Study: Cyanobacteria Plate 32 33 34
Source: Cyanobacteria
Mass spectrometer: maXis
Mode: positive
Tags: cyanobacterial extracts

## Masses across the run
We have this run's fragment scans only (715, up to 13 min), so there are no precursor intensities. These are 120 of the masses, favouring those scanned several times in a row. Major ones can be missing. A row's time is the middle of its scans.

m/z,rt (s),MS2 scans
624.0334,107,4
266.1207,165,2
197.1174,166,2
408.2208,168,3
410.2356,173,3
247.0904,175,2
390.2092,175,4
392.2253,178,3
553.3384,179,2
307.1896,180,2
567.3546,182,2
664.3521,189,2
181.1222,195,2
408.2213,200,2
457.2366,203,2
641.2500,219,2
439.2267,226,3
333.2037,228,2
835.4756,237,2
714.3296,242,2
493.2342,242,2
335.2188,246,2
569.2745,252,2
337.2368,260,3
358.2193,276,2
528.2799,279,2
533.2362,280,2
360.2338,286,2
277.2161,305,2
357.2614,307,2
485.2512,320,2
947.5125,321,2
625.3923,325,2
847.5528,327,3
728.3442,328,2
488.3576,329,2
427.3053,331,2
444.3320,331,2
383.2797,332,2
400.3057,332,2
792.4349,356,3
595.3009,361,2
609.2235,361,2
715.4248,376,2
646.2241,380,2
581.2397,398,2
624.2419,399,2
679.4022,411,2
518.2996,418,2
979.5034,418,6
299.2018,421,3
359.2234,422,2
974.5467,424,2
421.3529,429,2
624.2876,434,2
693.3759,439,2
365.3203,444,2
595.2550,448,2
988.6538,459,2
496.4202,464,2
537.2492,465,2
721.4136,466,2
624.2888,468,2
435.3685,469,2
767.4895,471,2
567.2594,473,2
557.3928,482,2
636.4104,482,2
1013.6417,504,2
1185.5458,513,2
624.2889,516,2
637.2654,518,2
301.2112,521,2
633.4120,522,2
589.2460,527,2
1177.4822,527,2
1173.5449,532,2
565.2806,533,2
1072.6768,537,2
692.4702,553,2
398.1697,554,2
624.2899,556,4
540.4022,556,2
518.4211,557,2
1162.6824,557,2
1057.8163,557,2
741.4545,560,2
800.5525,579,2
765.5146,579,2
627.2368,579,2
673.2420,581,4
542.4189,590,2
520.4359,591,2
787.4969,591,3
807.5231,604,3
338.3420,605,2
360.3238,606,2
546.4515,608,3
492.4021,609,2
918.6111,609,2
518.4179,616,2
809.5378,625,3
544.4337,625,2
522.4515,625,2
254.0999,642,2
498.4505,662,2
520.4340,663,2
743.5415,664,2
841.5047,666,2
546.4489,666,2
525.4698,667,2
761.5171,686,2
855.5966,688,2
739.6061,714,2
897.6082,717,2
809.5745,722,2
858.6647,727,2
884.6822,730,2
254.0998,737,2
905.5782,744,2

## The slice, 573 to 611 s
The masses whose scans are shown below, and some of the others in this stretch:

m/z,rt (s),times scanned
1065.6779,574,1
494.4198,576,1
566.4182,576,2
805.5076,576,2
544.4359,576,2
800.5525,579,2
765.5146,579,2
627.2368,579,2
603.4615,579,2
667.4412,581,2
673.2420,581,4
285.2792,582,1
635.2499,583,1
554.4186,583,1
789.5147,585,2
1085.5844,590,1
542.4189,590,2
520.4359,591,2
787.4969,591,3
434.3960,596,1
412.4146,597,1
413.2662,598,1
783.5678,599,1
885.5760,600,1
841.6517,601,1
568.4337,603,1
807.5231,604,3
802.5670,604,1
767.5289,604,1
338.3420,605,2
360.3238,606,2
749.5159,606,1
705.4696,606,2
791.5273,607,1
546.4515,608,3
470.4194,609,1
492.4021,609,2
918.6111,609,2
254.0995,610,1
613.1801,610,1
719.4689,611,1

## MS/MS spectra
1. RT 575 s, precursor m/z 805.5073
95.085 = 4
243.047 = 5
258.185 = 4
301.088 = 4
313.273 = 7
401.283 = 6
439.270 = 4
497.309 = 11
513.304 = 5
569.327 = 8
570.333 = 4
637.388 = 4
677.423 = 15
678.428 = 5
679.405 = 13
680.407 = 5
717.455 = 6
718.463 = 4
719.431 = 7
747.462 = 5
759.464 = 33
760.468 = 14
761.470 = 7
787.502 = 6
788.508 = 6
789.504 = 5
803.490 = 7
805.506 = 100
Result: Ion C43H74NaO12+, likely [M+Na]+ of C43H74O12; structure open. This scan alone may not settle the call. Estimated probability 0.73.
Assigned peaks: 95.085: C7H11+ | 243.047: C8H12NaO7+ | 301.088: C11H18NaO8+ | 313.273: C19H37O3+ | 439.270: C24H39O7+ | 569.327: C28H50NaO10+ | 637.388: C33H58NaO10+ (C10H16O2 lost) | 759.464: C41H68NaO11+ (C2H6O lost) | 788.508: C43H73NaO11+• | 805.506: C43H74NaO12+ precursor

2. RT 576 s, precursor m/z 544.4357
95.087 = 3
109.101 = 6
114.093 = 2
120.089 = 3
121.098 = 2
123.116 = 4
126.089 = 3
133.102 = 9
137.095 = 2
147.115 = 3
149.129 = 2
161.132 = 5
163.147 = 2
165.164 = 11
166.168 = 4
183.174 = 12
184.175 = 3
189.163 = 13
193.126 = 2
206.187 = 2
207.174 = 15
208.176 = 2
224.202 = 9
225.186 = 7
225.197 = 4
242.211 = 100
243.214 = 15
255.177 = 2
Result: Tentative composition C34H58NO4+. Estimated probability 0.51.
Assigned peaks: 109.101: C8H13+ | 123.116: C9H15+ | 133.102: C10H13+ | 161.132: C12H17+ | 165.164: C12H21+ | 183.174: C12H23O+ | 189.163: C14H21+ | 207.174: C14H23O+ | 224.202: C14H26NO+ | 225.186: C14H25O2+ | 242.211: C14H28NO2+

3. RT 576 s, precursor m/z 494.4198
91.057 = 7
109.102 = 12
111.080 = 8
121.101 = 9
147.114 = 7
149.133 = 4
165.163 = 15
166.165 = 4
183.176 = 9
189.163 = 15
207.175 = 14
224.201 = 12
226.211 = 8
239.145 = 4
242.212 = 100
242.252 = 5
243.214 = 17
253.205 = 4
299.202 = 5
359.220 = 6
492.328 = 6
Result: Tentative composition C30H56NO4+. Estimated probability 0.60.
Assigned peaks: 111.080: C7H11O+ | 121.101: C9H13+ | 149.133: C11H17+ | 165.163: C12H21+ | 189.163: C14H21+ | 207.175: C14H23O+ | 224.201: C14H26NO+ | 242.212: C14H28NO2+

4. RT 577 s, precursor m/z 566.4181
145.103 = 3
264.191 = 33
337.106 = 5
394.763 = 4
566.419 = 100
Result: Tentative composition C29H61NO7P+.

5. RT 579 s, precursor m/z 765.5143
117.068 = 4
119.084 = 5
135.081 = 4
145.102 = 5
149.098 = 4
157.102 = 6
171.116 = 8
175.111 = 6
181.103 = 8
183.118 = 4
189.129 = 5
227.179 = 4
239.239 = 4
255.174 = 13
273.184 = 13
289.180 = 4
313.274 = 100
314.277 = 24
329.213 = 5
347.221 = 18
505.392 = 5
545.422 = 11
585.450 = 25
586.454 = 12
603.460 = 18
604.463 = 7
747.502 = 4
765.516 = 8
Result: Tentative composition C43H73O11+. Estimated probability 0.79.
Assigned peaks: 119.084: C9H11+ | 135.081: C9H11O+ | 145.102: C11H13+ | 157.102: C12H13+ | 171.116: C13H15+ | 175.111: C12H15O+ | 227.179: C17H23+ | 255.174: C18H23O+ | 273.184: C18H25O2+ | 289.180: C18H25O3+ | 313.274: C19H37O3+ | 329.213: C21H29O3+ | 347.221: C21H31O4+ | 545.422: C34H57O5+ | 585.450: C37H61O5+ (C6H12O6 lost) | 603.460: C37H63O6+ (C6H10O5 lost) | 747.502: C43H71O10+ (H2O lost) | 765.516: C43H73O11+ precursor

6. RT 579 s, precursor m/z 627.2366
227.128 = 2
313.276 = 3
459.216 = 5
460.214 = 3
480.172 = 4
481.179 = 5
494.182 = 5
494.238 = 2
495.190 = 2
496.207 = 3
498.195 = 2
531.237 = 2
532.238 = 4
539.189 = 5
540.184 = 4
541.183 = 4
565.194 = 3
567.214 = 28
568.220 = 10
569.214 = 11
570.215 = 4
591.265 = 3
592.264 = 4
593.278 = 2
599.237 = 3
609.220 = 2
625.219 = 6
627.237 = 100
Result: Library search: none. No formula scored well. Mass differences fit C2H4O2 to 567.214, C6H10O4 to 481.179.

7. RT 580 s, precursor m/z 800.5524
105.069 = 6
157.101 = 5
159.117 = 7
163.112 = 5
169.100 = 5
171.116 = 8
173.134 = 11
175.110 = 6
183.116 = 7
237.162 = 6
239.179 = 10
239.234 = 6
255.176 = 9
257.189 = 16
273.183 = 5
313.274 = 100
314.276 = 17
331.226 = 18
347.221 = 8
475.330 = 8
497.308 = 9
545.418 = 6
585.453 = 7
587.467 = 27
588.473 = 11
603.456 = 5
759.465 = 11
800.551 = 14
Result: Elutes with scan 1, and together they fit one molecule, C43H74O12, as [M+Na]+ there and [M+NH4]+ here. That would make the ion C43H78NO12+.
Assigned peaks: 105.069: C8H9+ | 157.101: C12H13+ | 159.117: C12H15+ | 163.112: C11H15O+ | 169.100: C13H13+ | 183.116: C14H15+ | 237.162: C18H21+ | 239.179: C18H23+ | 257.189: C18H25O+ | 273.183: C18H25O2+ | 313.274: C19H37O3+ | 331.226: C21H31O3+ | 347.221: C21H31O4+ | 497.308: C27H45O8+ | 545.418: C34H57O5+ | 587.467: C37H63O5+ | 800.551: C43H78NO12+ precursor

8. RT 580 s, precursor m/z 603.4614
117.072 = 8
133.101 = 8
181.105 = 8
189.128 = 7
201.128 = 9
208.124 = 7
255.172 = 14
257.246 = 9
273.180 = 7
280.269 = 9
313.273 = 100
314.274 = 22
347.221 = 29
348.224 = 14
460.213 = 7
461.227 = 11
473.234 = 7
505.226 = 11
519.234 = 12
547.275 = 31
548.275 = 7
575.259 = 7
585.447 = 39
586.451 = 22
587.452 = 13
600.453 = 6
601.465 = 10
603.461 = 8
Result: Tentative composition C37H63O6+. Estimated probability 0.68.
Assigned peaks: 133.101: C10H13+ | 189.128: C13H17O+ | 201.128: C14H17O+ | 257.246: C16H33O2+ | 313.273: C19H37O3+ | 347.221: C21H31O4+ | 585.447: C37H61O5+ (H2O lost) | 603.461: C37H63O6+ precursor

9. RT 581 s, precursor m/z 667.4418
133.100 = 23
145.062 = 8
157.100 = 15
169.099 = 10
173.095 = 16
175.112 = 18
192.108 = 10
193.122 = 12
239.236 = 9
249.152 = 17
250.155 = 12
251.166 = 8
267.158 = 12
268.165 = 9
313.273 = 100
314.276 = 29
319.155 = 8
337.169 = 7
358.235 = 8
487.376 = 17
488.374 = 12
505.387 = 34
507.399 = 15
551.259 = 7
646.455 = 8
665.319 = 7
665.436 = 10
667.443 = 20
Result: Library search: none. No formula scored well. Mass differences fit C6H10O5 to 505.387, C6H12O6 to 487.376.

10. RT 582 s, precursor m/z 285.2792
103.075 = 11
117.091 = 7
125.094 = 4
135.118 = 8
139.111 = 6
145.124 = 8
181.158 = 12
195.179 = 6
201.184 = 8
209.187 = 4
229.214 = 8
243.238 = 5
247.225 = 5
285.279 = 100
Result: Ion C18H37O2+, likely [M+H]+ of C18H36O2; structure open.

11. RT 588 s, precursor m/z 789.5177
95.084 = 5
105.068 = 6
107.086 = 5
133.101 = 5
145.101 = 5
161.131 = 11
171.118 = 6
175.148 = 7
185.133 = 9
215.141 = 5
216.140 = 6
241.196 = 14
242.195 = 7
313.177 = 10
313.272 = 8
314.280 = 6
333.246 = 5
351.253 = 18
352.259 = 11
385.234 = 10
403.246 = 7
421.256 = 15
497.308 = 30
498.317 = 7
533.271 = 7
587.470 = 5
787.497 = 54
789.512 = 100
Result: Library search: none. No formula scored well. Low-mass fragments fit 145.101 C11H13+, 133.101 C10H13+, 107.086 C8H11+.

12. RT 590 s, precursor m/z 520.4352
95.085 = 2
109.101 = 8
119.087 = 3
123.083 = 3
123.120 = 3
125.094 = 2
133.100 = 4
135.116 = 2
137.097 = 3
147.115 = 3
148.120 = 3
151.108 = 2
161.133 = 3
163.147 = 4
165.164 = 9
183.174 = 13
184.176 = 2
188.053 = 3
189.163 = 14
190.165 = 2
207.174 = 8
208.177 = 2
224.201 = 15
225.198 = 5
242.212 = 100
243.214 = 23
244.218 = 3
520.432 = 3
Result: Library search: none. Formula candidates: C32H58NO4+, score 0.68. If C32H58NO4+: peaks explained: 242.212 C14H28NO2+, 224.201 C14H26NO+, 207.174 C14H23O+, 189.163 C14H21+, 183.174 C12H23O+, 165.164 C12H21+, 109.101 C8H13+.

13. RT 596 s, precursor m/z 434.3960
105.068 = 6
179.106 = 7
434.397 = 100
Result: Composition C26H53NNaO2+; not identified further. This ion alone may not settle the call.

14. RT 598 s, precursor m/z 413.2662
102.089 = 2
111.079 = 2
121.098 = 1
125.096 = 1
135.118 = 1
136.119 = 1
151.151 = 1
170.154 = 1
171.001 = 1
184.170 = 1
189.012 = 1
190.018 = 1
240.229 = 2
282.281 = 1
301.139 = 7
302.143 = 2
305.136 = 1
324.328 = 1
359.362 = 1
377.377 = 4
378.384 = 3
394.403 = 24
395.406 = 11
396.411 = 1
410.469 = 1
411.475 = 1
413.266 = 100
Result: Tentative composition C24H38NaO4+.

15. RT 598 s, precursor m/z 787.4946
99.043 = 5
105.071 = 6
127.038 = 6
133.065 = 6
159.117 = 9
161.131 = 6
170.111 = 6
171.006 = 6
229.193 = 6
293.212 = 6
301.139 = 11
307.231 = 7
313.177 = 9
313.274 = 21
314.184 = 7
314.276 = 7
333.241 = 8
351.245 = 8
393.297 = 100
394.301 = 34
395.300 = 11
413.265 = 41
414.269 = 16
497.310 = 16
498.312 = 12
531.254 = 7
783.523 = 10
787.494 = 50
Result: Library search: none. No formula scored well. Low-mass fragments fit 159.117 C12H15+, 105.071 C8H9+.

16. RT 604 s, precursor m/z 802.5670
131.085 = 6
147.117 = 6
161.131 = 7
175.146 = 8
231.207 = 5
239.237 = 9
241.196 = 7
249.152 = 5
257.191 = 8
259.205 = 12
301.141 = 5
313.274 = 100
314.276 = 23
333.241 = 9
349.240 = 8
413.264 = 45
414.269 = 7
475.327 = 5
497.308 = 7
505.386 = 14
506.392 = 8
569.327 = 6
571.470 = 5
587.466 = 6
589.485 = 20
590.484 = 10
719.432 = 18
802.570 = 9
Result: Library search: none. No formula scored well. Low-mass fragments fit 147.117 C11H15+, 131.085 C10H11+.

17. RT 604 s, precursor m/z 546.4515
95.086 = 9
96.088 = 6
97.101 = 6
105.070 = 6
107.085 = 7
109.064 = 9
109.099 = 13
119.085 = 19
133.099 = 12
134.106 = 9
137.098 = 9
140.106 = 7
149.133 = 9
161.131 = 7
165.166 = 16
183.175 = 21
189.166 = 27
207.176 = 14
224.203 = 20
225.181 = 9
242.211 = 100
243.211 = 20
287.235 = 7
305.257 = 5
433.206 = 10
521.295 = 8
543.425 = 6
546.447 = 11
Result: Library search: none. No formula scored well. Low-mass fragments fit 149.133 C11H17+, 119.085 C9H11+, 105.070 C8H9+, 97.101 C7H13+, 95.086 C7H11+.

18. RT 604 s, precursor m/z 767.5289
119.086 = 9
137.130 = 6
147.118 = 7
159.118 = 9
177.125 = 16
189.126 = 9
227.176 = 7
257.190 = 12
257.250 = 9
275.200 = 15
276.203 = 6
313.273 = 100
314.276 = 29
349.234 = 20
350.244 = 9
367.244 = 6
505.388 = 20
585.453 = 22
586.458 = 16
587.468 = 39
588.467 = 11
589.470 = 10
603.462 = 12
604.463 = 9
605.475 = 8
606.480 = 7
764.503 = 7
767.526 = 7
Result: Tentative composition C43H75O11+. Estimated probability 0.61.
Assigned peaks: 119.086: C9H11+ | 189.126: C13H17O+ | 257.190: C18H25O+ | 275.200: C18H27O2+ | 313.273: C19H37O3+ | 367.244: C28H31+ | 505.388: C31H53O5+ | 585.453: C37H61O5+ (C6H14O6 lost) | 586.458: C37H62O5+• | 587.468: C37H63O5+ (C6H12O6 lost) | 603.462: C37H63O6+ (C6H12O5 lost) | 605.475: C37H65O6+ (C6H10O5 lost) | 767.526: C43H75O11+ precursor

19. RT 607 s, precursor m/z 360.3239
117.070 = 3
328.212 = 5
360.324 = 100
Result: Composition C22H43NNaO+; not identified further. This ion alone may not settle the call.

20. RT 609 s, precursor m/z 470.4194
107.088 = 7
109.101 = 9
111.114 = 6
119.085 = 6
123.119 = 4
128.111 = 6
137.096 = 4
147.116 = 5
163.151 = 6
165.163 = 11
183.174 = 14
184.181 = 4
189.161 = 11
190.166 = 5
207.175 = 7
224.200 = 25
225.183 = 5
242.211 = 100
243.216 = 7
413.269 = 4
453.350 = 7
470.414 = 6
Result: Ion C28H56NO4+, likely [M+H]+ of C28H55NO4; structure open. Estimated probability 0.70.
Assigned peaks: 109.101: C8H13+ | 119.085: C9H11+ | 165.163: C12H21+ | 183.174: C12H23O+ | 207.175: C14H23O+ | 224.200: C14H26NO+ | 225.183: C14H25O2+ | 242.211: C14H28NO2+

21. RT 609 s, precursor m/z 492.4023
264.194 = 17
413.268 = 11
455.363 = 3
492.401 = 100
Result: Elutes with scan 20, and the two masses fit one molecule, C28H55NO4, as [M+H]+ there and [M+Na]+ here. So this ion is probably C28H55NNaO4+.
Possible structures for C28H55NO4 [M+Na]+ (probability): didodecyl (2S)-2-aminobutanedioate, CCCCCCCCCCCCOC(=O)CC(N)C(=O)OCCCCCCCCCCCC (0.15) | not listed (0.85)

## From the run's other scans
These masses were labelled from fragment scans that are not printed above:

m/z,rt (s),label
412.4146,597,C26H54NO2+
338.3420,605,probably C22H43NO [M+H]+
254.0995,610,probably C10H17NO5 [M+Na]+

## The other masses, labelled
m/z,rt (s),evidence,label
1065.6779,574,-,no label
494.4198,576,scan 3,tentatively C30H56NO4+
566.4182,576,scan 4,tentatively C29H61NO7P+
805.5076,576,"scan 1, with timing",probably [M+Na]+ of the molecule that gives 800.5525 (C43H74O12)
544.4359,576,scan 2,tentatively C34H58NO4+
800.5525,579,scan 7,probably C43H74O12 [M+NH4]+
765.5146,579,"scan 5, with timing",probably [M+H-H2O]+ of the molecule that gives 800.5525 (C43H74O12)
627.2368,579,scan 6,no label
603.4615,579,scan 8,tentatively C37H63O6+
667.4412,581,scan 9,no label
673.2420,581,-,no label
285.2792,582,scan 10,probably C18H36O2 [M+H]+
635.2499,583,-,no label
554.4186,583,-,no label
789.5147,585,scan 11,no label
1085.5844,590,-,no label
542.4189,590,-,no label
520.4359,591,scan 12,no label
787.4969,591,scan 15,no label
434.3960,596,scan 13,probably C26H53NNaO2+
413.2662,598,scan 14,tentatively C24H38NaO4+
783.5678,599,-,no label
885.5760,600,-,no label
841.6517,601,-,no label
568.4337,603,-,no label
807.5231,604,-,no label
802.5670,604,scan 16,no label
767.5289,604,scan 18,tentatively C43H75O11+
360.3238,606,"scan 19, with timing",probably [M+Na]+ of the molecule that gives 338.3420 (C22H43NO)
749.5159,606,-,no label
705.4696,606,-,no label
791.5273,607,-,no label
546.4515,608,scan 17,no label
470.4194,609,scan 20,probably C28H55NO4 [M+H]+
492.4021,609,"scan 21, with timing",probably [M+Na]+ of the molecule that gives 470.4194 (C28H55NO4)
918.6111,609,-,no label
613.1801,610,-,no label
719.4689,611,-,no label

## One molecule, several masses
- At 579 s, 3 masses probably come from one molecule, C43H74O12: 800.5525 [M+NH4]+, 805.5076 [M+Na]+ and 765.5146 [M+H-H2O]+.
- At 605 s, 2 masses probably come from one molecule, C22H43NO: 338.3420 [M+H]+ and 360.3238 [M+Na]+.
- At 609 s, 2 masses probably come from one molecule, C28H55NO4: 470.4194 [M+H]+ and 492.4021 [M+Na]+.